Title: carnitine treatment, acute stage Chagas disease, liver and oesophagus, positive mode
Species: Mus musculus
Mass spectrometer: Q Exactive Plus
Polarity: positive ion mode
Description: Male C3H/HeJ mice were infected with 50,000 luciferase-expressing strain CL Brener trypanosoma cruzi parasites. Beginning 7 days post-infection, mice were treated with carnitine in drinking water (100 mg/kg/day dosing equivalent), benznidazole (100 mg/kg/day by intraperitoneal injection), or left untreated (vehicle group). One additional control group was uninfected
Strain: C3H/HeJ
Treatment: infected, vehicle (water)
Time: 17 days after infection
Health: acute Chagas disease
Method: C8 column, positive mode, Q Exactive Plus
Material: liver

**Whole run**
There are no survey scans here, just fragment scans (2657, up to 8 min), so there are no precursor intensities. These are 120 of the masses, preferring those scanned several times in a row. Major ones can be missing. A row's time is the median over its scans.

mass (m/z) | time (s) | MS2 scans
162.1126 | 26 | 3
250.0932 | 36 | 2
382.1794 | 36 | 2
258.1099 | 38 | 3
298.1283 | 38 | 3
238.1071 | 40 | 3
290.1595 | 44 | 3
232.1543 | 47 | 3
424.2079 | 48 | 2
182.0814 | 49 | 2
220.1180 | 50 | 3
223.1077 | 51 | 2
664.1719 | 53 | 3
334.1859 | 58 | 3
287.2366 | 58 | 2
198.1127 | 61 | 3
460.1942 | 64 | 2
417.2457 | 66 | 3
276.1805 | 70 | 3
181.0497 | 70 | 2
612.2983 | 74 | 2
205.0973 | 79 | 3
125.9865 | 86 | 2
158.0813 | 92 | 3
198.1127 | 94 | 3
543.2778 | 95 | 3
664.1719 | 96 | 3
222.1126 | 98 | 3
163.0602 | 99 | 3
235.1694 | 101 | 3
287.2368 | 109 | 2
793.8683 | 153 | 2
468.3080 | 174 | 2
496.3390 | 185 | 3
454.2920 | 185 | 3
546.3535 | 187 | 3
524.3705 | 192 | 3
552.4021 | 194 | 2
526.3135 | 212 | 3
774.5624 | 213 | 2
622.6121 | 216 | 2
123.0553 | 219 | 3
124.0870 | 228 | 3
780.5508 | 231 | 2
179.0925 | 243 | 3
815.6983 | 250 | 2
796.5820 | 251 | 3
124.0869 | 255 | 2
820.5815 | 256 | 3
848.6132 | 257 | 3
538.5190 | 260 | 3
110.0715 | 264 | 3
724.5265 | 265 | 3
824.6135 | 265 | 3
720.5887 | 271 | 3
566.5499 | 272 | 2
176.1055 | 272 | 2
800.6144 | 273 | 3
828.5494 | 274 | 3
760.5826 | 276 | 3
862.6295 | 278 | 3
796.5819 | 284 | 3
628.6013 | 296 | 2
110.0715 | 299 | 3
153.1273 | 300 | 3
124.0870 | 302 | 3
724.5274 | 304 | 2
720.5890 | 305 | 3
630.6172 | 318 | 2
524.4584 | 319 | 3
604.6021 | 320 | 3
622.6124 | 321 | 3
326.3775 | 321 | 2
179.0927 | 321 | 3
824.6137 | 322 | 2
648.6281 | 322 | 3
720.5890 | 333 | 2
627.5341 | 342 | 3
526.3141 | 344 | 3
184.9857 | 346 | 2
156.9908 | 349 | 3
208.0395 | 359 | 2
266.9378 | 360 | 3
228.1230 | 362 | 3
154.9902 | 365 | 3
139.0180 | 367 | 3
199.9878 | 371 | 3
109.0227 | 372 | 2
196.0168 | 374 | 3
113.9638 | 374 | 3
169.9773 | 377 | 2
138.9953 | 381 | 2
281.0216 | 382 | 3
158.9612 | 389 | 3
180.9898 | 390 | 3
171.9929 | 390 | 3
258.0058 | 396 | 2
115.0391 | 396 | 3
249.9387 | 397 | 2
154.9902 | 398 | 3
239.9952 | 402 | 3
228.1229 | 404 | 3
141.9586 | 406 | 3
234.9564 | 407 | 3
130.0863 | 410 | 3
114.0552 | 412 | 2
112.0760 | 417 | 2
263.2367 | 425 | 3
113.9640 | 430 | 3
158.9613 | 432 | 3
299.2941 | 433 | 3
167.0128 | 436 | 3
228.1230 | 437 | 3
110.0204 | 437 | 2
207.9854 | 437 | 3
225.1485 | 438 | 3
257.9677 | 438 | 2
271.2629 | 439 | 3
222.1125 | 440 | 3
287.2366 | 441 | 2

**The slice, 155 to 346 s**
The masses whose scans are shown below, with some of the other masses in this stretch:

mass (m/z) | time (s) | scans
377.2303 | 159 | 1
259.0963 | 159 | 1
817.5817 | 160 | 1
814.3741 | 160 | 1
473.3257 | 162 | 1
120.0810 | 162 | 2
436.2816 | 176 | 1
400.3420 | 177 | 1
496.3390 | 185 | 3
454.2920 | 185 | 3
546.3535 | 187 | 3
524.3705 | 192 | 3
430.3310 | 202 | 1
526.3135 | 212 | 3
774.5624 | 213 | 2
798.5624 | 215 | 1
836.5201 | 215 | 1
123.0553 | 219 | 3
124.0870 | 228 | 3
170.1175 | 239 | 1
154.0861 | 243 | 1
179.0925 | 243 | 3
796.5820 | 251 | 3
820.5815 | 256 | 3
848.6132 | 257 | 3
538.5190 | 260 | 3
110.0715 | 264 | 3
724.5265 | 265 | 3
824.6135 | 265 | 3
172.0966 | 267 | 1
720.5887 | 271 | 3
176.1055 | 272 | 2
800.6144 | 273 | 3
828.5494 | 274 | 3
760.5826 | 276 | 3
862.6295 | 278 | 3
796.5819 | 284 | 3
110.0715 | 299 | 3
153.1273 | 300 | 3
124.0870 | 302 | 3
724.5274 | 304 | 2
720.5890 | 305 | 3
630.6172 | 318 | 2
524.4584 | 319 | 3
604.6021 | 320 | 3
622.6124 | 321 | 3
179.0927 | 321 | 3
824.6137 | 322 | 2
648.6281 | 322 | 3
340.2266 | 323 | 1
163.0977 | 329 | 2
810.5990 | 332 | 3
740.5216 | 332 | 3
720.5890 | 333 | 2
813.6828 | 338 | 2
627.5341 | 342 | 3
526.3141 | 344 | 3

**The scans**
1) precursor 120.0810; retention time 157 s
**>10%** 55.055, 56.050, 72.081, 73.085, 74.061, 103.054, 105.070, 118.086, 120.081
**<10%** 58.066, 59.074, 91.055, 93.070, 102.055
Composition C8H10N+; not identified further.

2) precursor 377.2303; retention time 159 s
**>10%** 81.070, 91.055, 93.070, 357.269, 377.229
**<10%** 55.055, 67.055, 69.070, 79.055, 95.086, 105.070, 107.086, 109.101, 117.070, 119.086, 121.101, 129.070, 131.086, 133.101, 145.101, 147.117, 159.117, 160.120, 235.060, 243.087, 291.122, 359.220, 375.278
By mass alone: 159.117 C12H15+, 147.117 C11H15+, 145.101 C11H13+, 133.101 C10H13+, 131.086 C10H11+, 129.070 C10H9+, 121.101 C9H13+, 119.086 C9H11+, 117.070 C9H9+, 109.101 C8H13+, 107.086 C8H11+, 105.070 C8H9+, 95.086 C7H11+, 93.070 C7H9+, 91.055 C7H7+, 81.070 C6H9+, 79.055 C6H7+, 69.070 C5H9+, 67.055 C5H7+, 55.055 C4H7+.

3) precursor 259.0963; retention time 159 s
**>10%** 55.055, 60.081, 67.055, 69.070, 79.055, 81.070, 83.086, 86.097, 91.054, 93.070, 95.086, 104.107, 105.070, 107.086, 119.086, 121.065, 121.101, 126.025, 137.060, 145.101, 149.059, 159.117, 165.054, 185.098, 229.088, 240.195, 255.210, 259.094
Neutral losses: C2H2O3 to 185.098. By mass alone: 145.101 C11H13+, 121.101 C9H13+, 119.086 C9H11+, 107.086 C8H11+, 105.070 C8H9+, 104.107 C5H14NO+, 95.086 C7H11+, 93.070 C7H9+, 91.054 C7H7+, 86.097 C5H12N+, 83.086 C6H11+, 81.070 C6H9+, 79.055 C6H7+, 69.070 C5H9+, 67.055 C5H7+, 60.081 C3H10N+, 55.055 C4H7+.

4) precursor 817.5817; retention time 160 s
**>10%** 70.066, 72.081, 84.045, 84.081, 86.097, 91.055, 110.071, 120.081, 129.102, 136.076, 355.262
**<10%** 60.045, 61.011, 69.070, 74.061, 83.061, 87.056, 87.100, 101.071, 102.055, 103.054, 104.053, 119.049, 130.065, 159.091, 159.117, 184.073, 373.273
By mass alone: 159.117 C12H15+, 159.091 C10H11N2+, 130.065 C9H8N+, 120.081 C8H10N+, 110.071 C5H8N3+, 103.054 C8H7+, 102.055 C4H8NO2+, 101.071 C4H9N2O+, 91.055 C7H7+, 87.056 C3H7N2O+, 86.097 C5H12N+, 84.081 C5H10N+, 84.045 C4H6NO+, 83.061 C4H7N2+, 74.061 C3H8NO+, 72.081 C4H10N+, 70.066 C4H8N+, 69.070 C5H9+, 60.045 C2H6NO+.

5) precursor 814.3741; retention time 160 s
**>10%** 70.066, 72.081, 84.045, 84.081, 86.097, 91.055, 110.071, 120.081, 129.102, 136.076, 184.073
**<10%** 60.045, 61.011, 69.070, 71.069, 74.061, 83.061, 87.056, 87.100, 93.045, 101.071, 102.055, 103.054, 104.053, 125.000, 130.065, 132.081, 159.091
By mass alone: 159.091 C10H11N2+, 130.065 C9H8N+, 120.081 C8H10N+, 110.071 C5H8N3+, 103.054 C8H7+, 102.055 C4H8NO2+, 101.071 C4H9N2O+, 91.055 C7H7+, 87.056 C3H7N2O+, 86.097 C5H12N+, 84.081 C5H10N+, 84.045 C4H6NO+, 83.061 C4H7N2+, 74.061 C3H8NO+, 72.081 C4H10N+, 70.066 C4H8N+, 69.070 C5H9+, 60.045 C2H6NO+.

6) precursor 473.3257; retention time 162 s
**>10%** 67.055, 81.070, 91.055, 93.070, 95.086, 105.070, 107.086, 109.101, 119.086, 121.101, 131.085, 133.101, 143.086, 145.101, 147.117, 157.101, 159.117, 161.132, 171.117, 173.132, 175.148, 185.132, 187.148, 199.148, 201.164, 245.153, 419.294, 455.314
Composition C29H45O5+; not identified further. (p = 1.00).
Assigned peaks: 455.314 C29H43O4+; 419.294 C29H39O2+; 245.153 C16H21O2+; 201.164 C15H21+; 199.148 C15H19+; 187.148 C14H19+; 185.132 C14H17+; 175.148 C13H19+; 173.132 C13H17+; 171.117 C13H15+; 161.132 C12H17+; 159.117 C12H15+; 157.101 C12H13+; 147.117 C11H15+; 145.101 C11H13+; 143.086 C11H11+; 133.101 C10H13+; 131.085 C10H11+; 121.101 C9H13+; 119.086 C9H11+; 109.101 C8H13+; 107.086 C8H11+; 105.070 C8H9+; 95.086 C7H11+; 93.070 C7H9+; 91.055 C7H7+; 81.070 C6H9+; 67.055 C5H7+

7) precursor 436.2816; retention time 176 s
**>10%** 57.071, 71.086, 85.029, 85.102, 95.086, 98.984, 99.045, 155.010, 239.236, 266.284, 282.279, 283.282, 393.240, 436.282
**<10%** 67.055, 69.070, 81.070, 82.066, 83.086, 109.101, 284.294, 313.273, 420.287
Composition C21H43NO6P+; not identified further. (p = 0.95).
Assigned peaks: 436.282 precursor; 393.240 C19H38O6P+; 313.273 C19H37O3+; 282.279 C18H36NO+; 266.284 C18H36N+; 239.236 C16H31O+; 155.010 C3H8O5P+; 109.101 C8H13+; 99.045 C5H7O2+; 98.984 H4O4P+; 95.086 C7H11+; 85.102 C6H13+; 85.029 C4H5O2+; 83.086 C6H11+; 82.066 C5H8N+; 81.070 C6H9+; 71.086 C5H11+; 69.070 C5H9+; 67.055 C5H7+; 57.071 C4H9+

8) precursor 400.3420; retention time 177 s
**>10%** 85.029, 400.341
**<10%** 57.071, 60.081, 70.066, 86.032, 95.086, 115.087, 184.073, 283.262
Lipid: CAR 16:0 (C23H45NO4, [M+H]+). The spectrum gives chain length, not branching or attachment site.
Assigned peaks: 400.341 precursor; 283.262 C18H35O2+; 95.086 C7H11+; 85.029 C4H5O2+; 70.066 C4H8N+; 60.081 C3H10N+; 57.071 C4H9+

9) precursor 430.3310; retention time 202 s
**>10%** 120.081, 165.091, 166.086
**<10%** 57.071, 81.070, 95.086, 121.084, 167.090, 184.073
Ion C27H44NO3+, likely [M+H]+ of C27H43NO3; structure open. (p = 0.96).
Assigned peaks: 166.086 C9H12NO2+; 165.091 C10H13O2+; 120.081 C8H10N+; 95.086 C7H11+; 81.070 C6H9+; 57.071 C4H9+

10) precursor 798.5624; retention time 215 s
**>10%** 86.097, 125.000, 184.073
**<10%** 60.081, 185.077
[M+H]+ of PC 36:4;O, C44H80NO9P. (p = 0.95).
Assigned peaks: 184.073 C5H15NO4P+; 125.000 C2H6O4P+; 86.097 C5H12N+; 60.081 C3H10N+

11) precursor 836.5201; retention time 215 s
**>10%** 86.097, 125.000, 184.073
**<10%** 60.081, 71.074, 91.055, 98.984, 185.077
Appears at about the same time as scan 10, and together they fit one molecule, C44H80NO9P, as [M+H]+ there and [M+K]+ here. The ion is then C44H80KNO9P+.
Assigned peaks: 91.055 C7H7+; 86.097 C5H12N+; 60.081 C3H10N+

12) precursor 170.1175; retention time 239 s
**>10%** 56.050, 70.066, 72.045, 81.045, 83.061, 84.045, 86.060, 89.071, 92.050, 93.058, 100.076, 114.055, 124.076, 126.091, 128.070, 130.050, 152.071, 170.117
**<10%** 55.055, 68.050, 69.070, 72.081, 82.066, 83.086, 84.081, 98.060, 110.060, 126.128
Ion C9H16NO2+, likely [M+H]+ of C9H15NO2; structure open. (p = 0.80).
Assigned peaks: 170.117 precursor; 128.070 C6H10NO2+; 126.128 C8H16N+; 126.091 C7H12NO+; 124.076 C7H10NO+; 114.055 C5H8NO2+; 110.060 C6H8NO+; 100.076 C5H10NO+; 98.060 C5H8NO+; 93.058 C6H7N+•; 92.050 C6H6N+; 86.060 C4H8NO+; 84.081 C5H10N+; 84.045 C4H6NO+; 83.086 C6H11+; 82.066 C5H8N+; 72.081 C4H10N+; 72.045 C3H6NO+; 70.066 C4H8N+; 69.070 C5H9+; 68.050 C4H6N+; 56.050 C3H6N+; 55.055 C4H7+

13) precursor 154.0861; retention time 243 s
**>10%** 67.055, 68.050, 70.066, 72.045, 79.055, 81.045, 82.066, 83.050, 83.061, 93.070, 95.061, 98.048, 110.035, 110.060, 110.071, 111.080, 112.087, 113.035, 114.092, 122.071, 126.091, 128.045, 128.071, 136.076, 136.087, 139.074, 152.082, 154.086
Composition C8H12NO2+; not identified further.

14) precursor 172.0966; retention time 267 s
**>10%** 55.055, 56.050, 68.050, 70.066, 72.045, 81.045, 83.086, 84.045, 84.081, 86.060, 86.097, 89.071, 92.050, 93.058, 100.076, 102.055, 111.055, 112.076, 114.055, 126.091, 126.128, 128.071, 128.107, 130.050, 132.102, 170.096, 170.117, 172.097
Ion C8H14NO3+, likely [M+H]+ of C8H13NO3; structure open. (p = 0.80).
Assigned peaks: 172.097 precursor; 130.050 C5H8NO3+; 128.107 C7H14NO+; 128.071 C6H10NO2+; 126.091 C7H12NO+; 114.055 C5H8NO2+; 112.076 C6H10NO+; 102.055 C4H8NO2+; 100.076 C5H10NO+; 93.058 C6H7N+•; 92.050 C6H6N+; 86.097 C5H12N+; 86.060 C4H8NO+; 84.081 C5H10N+; 84.045 C4H6NO+; 83.086 C6H11+; 72.045 C3H6NO+; 70.066 C4H8N+; 68.050 C4H6N+; 56.050 C3H6N+; 55.055 C4H7+

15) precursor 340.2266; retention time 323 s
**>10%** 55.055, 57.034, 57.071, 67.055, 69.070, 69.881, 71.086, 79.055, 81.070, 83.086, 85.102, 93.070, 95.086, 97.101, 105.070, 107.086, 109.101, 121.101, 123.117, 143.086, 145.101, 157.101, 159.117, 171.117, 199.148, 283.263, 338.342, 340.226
Candidate ion formulas, none certain: C22H30NO2+ 0.77. Top candidate: [M+H]+ of C22H29NO2. If C22H30NO2+: assigned product ions: 199.148 C15H19+, 171.117 C13H15+, 159.117 C12H15+, 157.101 C12H13+, 145.101 C11H13+, 143.086 C11H11+, 123.117 C9H15+, 121.101 C9H13+, 109.101 C8H13+, 107.086 C8H11+, 105.070 C8H9+, 97.101 C7H13+, 95.086 C7H11+, 93.070 C7H9+, 85.102 C6H13+, 83.086 C6H11+, 81.070 C6H9+, 79.055 C6H7+, 71.086 C5H11+, 69.070 C5H9+, 67.055 C5H7+, 57.071 C4H9+, 57.034 C3H5O+, 55.055 C4H7+.

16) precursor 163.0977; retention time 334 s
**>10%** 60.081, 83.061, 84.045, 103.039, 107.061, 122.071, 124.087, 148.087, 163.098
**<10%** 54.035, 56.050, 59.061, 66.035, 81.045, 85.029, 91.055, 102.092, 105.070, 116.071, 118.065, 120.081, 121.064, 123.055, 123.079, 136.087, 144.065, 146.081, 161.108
Best ion formula, uncertain: C8H11N4+.

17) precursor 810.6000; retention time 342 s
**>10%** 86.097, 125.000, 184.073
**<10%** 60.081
Fragments are those of a phosphatidylcholine. Mass fits PC 38:4, C46H84NO8P, as [M+H]+.
Assigned peaks: 184.073 C5H15NO4P+; 125.000 C2H6O4P+; 86.097 C5H12N+; 60.081 C3H10N+

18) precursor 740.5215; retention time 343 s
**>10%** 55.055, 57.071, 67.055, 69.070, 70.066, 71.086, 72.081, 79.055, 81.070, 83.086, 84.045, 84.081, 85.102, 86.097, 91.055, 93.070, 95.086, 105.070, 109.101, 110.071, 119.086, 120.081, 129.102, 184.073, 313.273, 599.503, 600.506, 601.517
Composition C41H75NO8P+; not identified further. (p = 1.00).
Assigned peaks: 599.503 C39H67O4+; 313.273 C19H37O3+; 184.073 C5H15NO4P+; 120.081 C8H10N+; 119.086 C9H11+; 109.101 C8H13+; 105.070 C8H9+; 95.086 C7H11+; 93.070 C7H9+; 91.055 C7H7+; 86.097 C5H12N+; 85.102 C6H13+; 84.081 C5H10N+; 84.045 C4H6NO+; 83.086 C6H11+; 81.070 C6H9+; 79.055 C6H7+; 72.081 C4H10N+; 71.086 C5H11+; 70.066 C4H8N+; 69.070 C5H9+; 67.055 C5H7+; 57.071 C4H9+; 55.055 C4H7+

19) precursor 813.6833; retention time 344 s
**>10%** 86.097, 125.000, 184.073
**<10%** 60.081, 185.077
Lipid: SM 42:2;O2 (C47H93N2O6P, [M+H]+).
Assigned peaks: 184.073 C5H15NO4P+; 125.000 C2H6O4P+; 86.097 C5H12N+; 60.081 C3H10N+

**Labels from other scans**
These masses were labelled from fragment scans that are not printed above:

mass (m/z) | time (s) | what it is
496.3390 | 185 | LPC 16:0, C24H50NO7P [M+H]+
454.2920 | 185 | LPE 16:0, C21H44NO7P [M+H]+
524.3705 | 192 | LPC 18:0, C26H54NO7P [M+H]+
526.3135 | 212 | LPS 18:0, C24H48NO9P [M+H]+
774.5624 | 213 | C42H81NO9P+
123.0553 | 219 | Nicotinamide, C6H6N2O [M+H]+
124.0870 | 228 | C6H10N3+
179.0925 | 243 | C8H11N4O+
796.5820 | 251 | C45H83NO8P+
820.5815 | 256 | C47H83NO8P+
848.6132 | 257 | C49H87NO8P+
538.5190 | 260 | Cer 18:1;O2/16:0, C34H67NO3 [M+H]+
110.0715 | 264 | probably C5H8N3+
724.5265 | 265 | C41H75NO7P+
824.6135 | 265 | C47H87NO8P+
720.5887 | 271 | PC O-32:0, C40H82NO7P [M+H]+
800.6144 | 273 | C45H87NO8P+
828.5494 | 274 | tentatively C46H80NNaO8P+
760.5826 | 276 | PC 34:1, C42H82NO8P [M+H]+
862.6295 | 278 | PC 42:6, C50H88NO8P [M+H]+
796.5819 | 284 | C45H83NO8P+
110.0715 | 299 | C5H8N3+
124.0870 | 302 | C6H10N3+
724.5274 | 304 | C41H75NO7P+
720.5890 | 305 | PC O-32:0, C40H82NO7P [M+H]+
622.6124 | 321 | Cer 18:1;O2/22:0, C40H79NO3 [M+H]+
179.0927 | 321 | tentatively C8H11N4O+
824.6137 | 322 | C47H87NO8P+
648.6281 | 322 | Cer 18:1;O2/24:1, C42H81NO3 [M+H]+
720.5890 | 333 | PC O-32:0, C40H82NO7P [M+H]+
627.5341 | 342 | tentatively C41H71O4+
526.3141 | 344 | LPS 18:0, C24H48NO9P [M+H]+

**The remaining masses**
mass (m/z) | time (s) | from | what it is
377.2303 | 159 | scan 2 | not assigned
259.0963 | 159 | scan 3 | not assigned
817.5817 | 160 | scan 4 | not assigned
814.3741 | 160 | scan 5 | not assigned
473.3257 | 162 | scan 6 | C29H45O5+
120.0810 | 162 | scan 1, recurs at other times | probably C8H10N+ (perhaps background, or a peak's tail)
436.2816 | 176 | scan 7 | C21H43NO6P+
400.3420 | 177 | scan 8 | CAR 16:0, C23H45NO4 [M+H]+
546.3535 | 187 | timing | probably [M+Na]+ of the molecule that gives 524.3705 (LPC 18:0)
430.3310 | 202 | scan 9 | probably C27H43NO3 [M+H]+
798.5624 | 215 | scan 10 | PC 36:4;O, C44H80NO9P [M+H]+
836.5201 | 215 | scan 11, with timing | probably [M+K]+ of the molecule that gives 798.5624 (PC 36:4;O)
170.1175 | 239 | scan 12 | probably C9H15NO2 [M+H]+
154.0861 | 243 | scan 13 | probably C8H12NO2+
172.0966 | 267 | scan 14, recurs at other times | probably C8H13NO3 [M+H]+ (perhaps background, or a peak's tail)
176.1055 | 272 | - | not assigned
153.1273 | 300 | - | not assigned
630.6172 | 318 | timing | probably [M+H-H2O]+ of the molecule that gives 648.6281 (Cer 18:1;O2/24:1)
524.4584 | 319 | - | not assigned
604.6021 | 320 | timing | probably [M+H-H2O]+ of the molecule that gives 622.6124 (Cer 18:1;O2/22:0)
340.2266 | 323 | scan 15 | not assigned
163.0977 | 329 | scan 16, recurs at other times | tentatively C8H11N4+ (perhaps background, or a peak's tail)
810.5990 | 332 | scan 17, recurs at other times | PC 38:4, C46H84NO8P [M+H]+ (perhaps background, or a peak's tail)
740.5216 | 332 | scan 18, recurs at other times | C41H75NO8P+ (perhaps background, or a peak's tail)
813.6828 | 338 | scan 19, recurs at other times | SM 42:2;O2, C47H93N2O6P [M+H]+ (perhaps background, or a peak's tail)

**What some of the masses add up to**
- At 192 s, 2 masses probably come from one molecule, LPC 18:0 (C26H54NO7P): 524.3705 [M+H]+ and 546.3535 [M+Na]+.
- At 215 s, 2 masses probably come from one molecule, PC 36:4;O (C44H80NO9P): 798.5624 [M+H]+ and 836.5201 [M+K]+.
- At 321 s, 2 masses probably come from one molecule, Cer 18:1;O2/22:0 (C40H79NO3): 622.6124 [M+H]+ and 604.6021 [M+H-H2O]+.
- At 322 s, 2 masses probably come from one molecule, Cer 18:1;O2/24:1 (C42H81NO3): 648.6281 [M+H]+ and 630.6172 [M+H-H2O]+.